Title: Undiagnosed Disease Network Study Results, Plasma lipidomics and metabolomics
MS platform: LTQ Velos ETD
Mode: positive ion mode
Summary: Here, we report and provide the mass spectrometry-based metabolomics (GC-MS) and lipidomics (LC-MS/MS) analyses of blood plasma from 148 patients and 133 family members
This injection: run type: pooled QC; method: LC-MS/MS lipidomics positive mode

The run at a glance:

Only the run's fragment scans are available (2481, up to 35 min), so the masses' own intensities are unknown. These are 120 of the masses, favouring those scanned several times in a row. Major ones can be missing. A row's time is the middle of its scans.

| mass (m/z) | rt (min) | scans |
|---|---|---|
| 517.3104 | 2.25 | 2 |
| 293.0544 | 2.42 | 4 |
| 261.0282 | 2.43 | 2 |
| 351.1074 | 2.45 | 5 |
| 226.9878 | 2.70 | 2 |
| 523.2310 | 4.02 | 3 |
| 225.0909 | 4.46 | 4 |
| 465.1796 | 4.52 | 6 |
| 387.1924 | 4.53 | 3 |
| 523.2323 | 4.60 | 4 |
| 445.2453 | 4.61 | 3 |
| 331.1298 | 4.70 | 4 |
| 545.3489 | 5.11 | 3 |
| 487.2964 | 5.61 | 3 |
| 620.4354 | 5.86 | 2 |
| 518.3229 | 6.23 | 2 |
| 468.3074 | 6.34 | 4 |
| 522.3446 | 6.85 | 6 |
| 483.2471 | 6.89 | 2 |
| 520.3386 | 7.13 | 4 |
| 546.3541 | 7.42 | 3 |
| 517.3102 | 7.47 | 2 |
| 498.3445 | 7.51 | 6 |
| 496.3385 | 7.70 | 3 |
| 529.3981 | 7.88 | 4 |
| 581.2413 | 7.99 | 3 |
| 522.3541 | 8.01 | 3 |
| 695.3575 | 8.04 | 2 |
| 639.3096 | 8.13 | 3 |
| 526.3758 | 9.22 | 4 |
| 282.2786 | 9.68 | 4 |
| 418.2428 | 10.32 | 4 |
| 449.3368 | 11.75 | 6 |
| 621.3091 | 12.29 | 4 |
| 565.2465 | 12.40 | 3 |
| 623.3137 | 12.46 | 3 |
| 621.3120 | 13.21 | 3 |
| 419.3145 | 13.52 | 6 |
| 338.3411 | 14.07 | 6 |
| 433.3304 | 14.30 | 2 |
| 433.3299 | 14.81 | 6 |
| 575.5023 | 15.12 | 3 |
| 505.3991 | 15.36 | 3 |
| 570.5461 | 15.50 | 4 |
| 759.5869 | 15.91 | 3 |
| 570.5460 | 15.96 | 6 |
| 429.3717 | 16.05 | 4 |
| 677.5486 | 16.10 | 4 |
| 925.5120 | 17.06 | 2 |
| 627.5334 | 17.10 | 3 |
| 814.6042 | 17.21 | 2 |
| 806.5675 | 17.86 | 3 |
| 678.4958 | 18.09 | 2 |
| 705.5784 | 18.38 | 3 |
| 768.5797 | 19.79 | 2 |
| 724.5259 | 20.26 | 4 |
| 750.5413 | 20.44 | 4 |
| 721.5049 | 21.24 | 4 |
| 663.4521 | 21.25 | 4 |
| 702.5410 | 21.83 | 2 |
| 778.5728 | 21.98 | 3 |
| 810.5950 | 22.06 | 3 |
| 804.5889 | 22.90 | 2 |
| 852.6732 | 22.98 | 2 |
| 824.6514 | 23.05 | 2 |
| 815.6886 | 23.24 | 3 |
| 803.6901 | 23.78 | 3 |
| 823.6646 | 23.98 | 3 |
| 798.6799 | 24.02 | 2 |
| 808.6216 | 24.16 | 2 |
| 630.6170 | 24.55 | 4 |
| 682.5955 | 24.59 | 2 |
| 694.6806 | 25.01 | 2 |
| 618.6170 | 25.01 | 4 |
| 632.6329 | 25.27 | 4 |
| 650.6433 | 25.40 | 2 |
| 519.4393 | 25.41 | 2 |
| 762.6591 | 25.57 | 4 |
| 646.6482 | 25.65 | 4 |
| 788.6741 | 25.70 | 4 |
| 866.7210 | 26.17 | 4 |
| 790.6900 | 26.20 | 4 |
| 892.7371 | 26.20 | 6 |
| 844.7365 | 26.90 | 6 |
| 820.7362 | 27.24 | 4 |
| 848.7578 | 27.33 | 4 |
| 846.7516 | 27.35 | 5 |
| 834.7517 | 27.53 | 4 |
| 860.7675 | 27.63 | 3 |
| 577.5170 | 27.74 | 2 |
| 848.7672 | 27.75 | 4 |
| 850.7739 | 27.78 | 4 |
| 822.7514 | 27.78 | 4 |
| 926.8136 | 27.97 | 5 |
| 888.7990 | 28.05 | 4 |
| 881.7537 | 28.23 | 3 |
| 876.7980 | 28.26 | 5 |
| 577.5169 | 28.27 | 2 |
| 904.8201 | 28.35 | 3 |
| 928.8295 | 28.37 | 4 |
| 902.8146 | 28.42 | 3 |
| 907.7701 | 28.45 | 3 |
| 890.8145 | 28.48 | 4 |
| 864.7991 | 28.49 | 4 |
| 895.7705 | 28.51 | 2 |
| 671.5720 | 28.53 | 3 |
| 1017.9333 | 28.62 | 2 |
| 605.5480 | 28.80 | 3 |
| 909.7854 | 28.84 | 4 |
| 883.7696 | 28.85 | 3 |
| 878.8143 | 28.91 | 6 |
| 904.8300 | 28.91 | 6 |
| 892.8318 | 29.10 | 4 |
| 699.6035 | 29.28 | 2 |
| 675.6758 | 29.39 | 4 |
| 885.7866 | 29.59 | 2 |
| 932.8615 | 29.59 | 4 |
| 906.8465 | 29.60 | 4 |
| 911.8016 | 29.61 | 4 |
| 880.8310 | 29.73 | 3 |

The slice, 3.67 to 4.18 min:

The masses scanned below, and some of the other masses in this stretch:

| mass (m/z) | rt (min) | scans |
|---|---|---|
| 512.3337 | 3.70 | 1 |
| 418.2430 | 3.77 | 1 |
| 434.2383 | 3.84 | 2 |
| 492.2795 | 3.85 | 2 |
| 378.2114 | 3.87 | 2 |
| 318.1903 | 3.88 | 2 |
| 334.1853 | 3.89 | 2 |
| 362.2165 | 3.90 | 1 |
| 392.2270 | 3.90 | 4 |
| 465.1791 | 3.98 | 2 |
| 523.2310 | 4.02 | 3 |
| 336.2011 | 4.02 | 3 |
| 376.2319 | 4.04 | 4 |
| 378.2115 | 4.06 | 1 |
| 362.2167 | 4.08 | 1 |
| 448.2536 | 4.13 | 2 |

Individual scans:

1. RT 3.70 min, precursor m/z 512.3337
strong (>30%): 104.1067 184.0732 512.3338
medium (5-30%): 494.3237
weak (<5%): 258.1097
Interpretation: A weak lead: LPC 16:0;O, C24H50NO8P, [M+H]+.
Annotated peaks:
104.1067 C5H14NO+
184.0732 C5H15NO4P+
494.3237 C24H49NO7P+ (loss of H2O)
512.3338 C24H51NO8P+ (precursor)

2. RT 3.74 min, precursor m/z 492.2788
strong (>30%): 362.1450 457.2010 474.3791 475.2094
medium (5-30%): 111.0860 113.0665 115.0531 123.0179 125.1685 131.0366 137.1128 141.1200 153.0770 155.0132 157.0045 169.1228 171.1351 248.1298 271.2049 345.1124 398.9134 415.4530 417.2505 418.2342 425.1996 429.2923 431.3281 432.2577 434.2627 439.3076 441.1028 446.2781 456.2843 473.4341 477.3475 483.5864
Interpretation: Ion formula C23H42NO10+; adduct and structure open. This scan alone may not settle the call.

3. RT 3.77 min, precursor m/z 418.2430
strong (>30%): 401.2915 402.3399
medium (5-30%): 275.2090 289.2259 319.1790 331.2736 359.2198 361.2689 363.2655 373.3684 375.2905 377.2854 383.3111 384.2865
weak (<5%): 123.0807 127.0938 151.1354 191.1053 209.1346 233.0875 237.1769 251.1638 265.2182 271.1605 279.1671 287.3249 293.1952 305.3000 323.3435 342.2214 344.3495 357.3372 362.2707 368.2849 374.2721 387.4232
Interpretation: Ion formula C20H36NO8+; adduct and structure open. This scan alone may not settle the call. Some main peaks are unassigned, so the spectrum may be mixed.

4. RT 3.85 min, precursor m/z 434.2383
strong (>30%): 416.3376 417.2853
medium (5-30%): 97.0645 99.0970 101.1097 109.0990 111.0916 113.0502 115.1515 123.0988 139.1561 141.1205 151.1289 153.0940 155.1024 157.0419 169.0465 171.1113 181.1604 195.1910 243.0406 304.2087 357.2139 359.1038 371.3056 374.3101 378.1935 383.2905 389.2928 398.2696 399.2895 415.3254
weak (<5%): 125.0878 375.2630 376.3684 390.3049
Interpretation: Best ion formula, uncertain: C20H36NO9+. This scan alone may not settle the call. Some main peaks are unassigned, so the spectrum may be mixed.

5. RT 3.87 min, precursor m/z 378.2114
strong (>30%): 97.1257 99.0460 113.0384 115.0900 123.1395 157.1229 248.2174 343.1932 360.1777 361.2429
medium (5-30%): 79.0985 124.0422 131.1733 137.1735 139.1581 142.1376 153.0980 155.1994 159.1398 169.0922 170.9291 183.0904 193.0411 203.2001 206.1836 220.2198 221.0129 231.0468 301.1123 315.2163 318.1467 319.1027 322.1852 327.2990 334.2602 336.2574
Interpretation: Best ion formula, uncertain: C17H32NO8+. This scan alone may not settle the call.

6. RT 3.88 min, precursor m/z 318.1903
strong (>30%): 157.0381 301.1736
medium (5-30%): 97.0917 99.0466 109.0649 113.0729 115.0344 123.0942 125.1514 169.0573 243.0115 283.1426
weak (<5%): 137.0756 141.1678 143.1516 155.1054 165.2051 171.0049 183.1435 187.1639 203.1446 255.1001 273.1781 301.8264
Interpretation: Ion formula C15H28NO6+; adduct and structure open. This scan alone may not settle the call. Some main peaks are unassigned, so the spectrum may be mixed.

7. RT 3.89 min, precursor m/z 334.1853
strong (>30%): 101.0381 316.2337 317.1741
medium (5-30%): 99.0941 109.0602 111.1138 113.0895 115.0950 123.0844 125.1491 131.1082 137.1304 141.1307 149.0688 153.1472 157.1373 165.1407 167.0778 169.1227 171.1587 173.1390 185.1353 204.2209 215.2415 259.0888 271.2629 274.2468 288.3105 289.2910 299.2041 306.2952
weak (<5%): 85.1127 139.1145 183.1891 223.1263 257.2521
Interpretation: Ion formula C15H28NO7+; adduct and structure open. This scan alone may not settle the call.

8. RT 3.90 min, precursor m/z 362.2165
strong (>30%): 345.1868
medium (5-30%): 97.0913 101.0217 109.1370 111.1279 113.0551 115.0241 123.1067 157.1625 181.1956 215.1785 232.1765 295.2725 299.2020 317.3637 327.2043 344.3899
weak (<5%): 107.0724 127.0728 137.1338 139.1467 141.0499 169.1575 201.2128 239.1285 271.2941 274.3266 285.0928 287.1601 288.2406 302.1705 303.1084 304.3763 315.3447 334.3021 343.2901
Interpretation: Ion formula C17H32NO7+; adduct and structure open. This scan alone may not settle the call.

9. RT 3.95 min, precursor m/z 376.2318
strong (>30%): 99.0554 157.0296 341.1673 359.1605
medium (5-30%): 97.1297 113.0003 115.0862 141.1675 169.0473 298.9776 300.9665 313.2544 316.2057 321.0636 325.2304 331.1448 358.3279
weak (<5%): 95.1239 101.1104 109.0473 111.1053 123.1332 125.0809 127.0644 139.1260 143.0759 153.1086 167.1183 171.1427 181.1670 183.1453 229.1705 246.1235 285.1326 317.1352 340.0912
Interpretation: Small ions: 115.0862 C5H11N2O+, 99.0554 C4H7N2O+. Formula: undetermined. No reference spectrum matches.

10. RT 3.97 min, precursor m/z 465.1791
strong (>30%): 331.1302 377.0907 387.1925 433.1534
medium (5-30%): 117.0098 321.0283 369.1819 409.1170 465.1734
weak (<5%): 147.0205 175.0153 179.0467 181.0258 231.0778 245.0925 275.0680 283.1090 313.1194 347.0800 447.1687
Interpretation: Neutral losses: CH4O to 433.1534, C4H8 to 409.1170. Ranked ion formulas (unconfirmed): C20H35O8P2+, score 0.65. The first would be C20H34O8P2 as [M+H]+. Assuming C20H35O8P2+: fragments: 447.1687 C20H33O7P2+, 433.1534 C19H31O7P2+, 409.1170 C16H27O8P2+, 377.0907 C15H23O7P2+, 369.1819 C19H30O5P+, 321.0283 C11H15O7P2+, 313.1194 C15H22O5P+, 181.0258 C5H10O5P+. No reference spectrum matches.

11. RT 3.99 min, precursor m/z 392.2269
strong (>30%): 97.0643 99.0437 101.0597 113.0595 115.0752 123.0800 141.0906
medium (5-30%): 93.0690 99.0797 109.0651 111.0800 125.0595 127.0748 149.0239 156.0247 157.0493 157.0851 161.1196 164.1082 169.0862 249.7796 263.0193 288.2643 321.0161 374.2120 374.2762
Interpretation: Best ion formula, uncertain: C18H34NO8+.
Annotated peaks:
93.0690 C7H9+
97.0643 C6H9O+
99.0437 C5H7O2+
99.0797 C6H11O+
101.0597 C5H9O2+
109.0651 C7H9O+
111.0800 C7H11O+
113.0595 C6H9O2+
115.0752 C6H11O2+
123.0800 C8H11O+
125.0595 C7H9O2+
127.0748 C7H11O2+
141.0906 C8H13O2+
149.0239 C8H5O3+
157.0493 C7H9O4+
157.0851 C8H13O3+
161.1196 C11H15N+•
169.0862 C9H13O3+

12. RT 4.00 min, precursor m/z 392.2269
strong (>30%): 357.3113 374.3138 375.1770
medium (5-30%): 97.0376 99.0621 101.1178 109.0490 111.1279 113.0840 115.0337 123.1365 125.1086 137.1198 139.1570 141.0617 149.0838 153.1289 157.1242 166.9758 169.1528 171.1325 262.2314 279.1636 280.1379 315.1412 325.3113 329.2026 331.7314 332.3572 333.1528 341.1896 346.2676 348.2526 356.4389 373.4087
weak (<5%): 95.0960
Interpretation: Best ion formula, uncertain: C18H34NO8+. This scan alone may not settle the call.

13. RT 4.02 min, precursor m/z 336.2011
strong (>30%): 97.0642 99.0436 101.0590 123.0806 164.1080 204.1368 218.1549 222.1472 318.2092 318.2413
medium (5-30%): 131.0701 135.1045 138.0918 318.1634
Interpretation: Best ion formula, uncertain: C15H30NO7+. This ion alone may not settle the call.

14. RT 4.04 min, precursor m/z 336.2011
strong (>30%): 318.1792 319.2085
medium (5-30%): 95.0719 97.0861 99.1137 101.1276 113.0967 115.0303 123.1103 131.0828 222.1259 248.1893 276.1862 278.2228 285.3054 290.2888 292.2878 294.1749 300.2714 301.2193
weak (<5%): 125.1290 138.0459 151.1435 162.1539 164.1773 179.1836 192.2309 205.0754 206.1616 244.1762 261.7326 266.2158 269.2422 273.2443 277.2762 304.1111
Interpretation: Best ion formula, uncertain: C15H30NO7+. This ion alone may not settle the call.

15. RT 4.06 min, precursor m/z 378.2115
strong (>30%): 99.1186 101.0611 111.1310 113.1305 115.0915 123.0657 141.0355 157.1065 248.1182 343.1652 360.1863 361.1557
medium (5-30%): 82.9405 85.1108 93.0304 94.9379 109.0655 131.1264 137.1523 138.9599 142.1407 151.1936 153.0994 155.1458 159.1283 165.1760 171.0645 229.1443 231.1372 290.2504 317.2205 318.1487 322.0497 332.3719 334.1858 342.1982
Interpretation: Best ion formula, uncertain: C17H32NO8+. This scan alone may not settle the call. Some main peaks are unassigned, so the spectrum may be mixed.

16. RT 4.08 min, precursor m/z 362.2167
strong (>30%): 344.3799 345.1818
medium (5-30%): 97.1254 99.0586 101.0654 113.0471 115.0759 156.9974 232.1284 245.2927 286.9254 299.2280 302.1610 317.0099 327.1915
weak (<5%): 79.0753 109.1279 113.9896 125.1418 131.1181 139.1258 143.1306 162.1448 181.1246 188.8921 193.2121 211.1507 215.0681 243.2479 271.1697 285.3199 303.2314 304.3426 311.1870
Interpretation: Ion formula C17H32NO7+; adduct and structure open. This scan alone may not settle the call. Some main peaks are unassigned, so the spectrum may be mixed.

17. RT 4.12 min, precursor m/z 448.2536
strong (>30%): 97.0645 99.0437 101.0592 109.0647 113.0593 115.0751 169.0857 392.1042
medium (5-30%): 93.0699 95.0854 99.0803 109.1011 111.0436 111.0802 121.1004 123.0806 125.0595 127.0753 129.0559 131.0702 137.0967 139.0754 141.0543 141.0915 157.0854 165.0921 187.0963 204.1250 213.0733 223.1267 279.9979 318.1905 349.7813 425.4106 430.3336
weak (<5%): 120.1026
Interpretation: Best ion formula, uncertain: C21H38NO9+.
Annotated peaks:
93.0699 C7H9+
95.0854 C7H11+
97.0645 C6H9O+
99.0437 C5H7O2+
99.0803 C6H11O+
101.0592 C5H9O2+
109.0647 C7H9O+
109.1011 C8H13+
111.0436 C6H7O2+
111.0802 C7H11O+
113.0593 C6H9O2+
115.0751 C6H11O2+
121.1004 C9H13+
123.0806 C8H11O+
125.0595 C7H9O2+
127.0753 C7H11O2+
131.0702 C6H11O3+
137.0967 C9H13O+
139.0754 C8H11O2+
141.0543 C7H9O3+
141.0915 C8H13O2+
157.0854 C8H13O3+
169.0857 C9H13O3+
187.0963 C9H15O4+
318.1905 C15H28NO6+

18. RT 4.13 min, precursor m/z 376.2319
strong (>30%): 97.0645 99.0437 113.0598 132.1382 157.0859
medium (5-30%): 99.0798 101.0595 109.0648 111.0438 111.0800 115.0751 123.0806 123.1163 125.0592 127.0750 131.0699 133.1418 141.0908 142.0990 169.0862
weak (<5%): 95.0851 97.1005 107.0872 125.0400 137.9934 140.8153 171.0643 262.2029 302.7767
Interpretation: Ranked ion formulas (unconfirmed): C18H34NO7+, score 0.83. Assuming C18H34NO7+: peaks explained: 171.0643 C8H11O4+, 169.0862 C9H13O3+, 157.0859 C8H13O3+, 141.0908 C8H13O2+, 131.0699 C6H11O3+, 127.0750 C7H11O2+, 125.0592 C7H9O2+, 123.1163 C9H15+, 123.0806 C8H11O+, 115.0751 C6H11O2+, 113.0598 C6H9O2+, 111.0800 C7H11O+, 111.0438 C6H7O2+, 109.0648 C7H9O+, 101.0595 C5H9O2+, 99.0798 C6H11O+, 99.0437 C5H7O2+, 97.1005 C7H13+, 97.0645 C6H9O+, 95.0851 C7H11+. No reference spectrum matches.

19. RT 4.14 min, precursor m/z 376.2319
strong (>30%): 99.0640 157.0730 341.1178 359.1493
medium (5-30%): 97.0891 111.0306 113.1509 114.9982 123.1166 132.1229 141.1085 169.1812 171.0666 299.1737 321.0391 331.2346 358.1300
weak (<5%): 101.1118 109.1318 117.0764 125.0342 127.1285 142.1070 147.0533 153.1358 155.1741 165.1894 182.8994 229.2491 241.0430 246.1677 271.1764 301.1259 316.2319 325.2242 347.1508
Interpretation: Small ions: 171.0666 C9H7N4+, 123.1166 C9H15+. Formula: undetermined. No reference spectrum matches.

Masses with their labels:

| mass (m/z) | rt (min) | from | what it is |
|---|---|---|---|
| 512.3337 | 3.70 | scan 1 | tentatively LPC 16:0;O, C24H50NO8P [M+H]+ |
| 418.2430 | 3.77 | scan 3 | probably C20H36NO8+ (the spectrum may be mixed) |
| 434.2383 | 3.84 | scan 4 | tentatively C20H36NO9+ (the spectrum may be mixed) |
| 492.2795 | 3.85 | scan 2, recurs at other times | probably C23H42NO10+ (perhaps background, or a peak's tail) |
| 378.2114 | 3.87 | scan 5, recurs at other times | tentatively C17H32NO8+ (perhaps background, or a peak's tail) |
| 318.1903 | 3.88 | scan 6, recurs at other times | probably C15H28NO6+ (the spectrum may be mixed) (perhaps background, or a peak's tail) |
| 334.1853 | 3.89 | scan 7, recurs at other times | probably C15H28NO7+ (perhaps background, or a peak's tail) |
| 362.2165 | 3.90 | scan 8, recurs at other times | probably C17H32NO7+ (perhaps background, or a peak's tail) |
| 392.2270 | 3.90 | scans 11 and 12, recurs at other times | tentatively C18H34NO8+ (perhaps background, or a peak's tail) |
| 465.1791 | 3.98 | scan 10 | no label |
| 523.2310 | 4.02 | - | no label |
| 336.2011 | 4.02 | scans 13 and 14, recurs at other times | tentatively C15H30NO7+ (perhaps background, or a peak's tail) |
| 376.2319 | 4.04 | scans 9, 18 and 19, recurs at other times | no label (perhaps background, or a peak's tail) |
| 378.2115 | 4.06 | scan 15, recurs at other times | tentatively C17H32NO8+ (the spectrum may be mixed) (perhaps background, or a peak's tail) |
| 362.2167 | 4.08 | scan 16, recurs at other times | probably C17H32NO7+ (the spectrum may be mixed) (perhaps background, or a peak's tail) |
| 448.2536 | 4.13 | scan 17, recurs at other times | tentatively C21H38NO9+ (perhaps background, or a peak's tail) |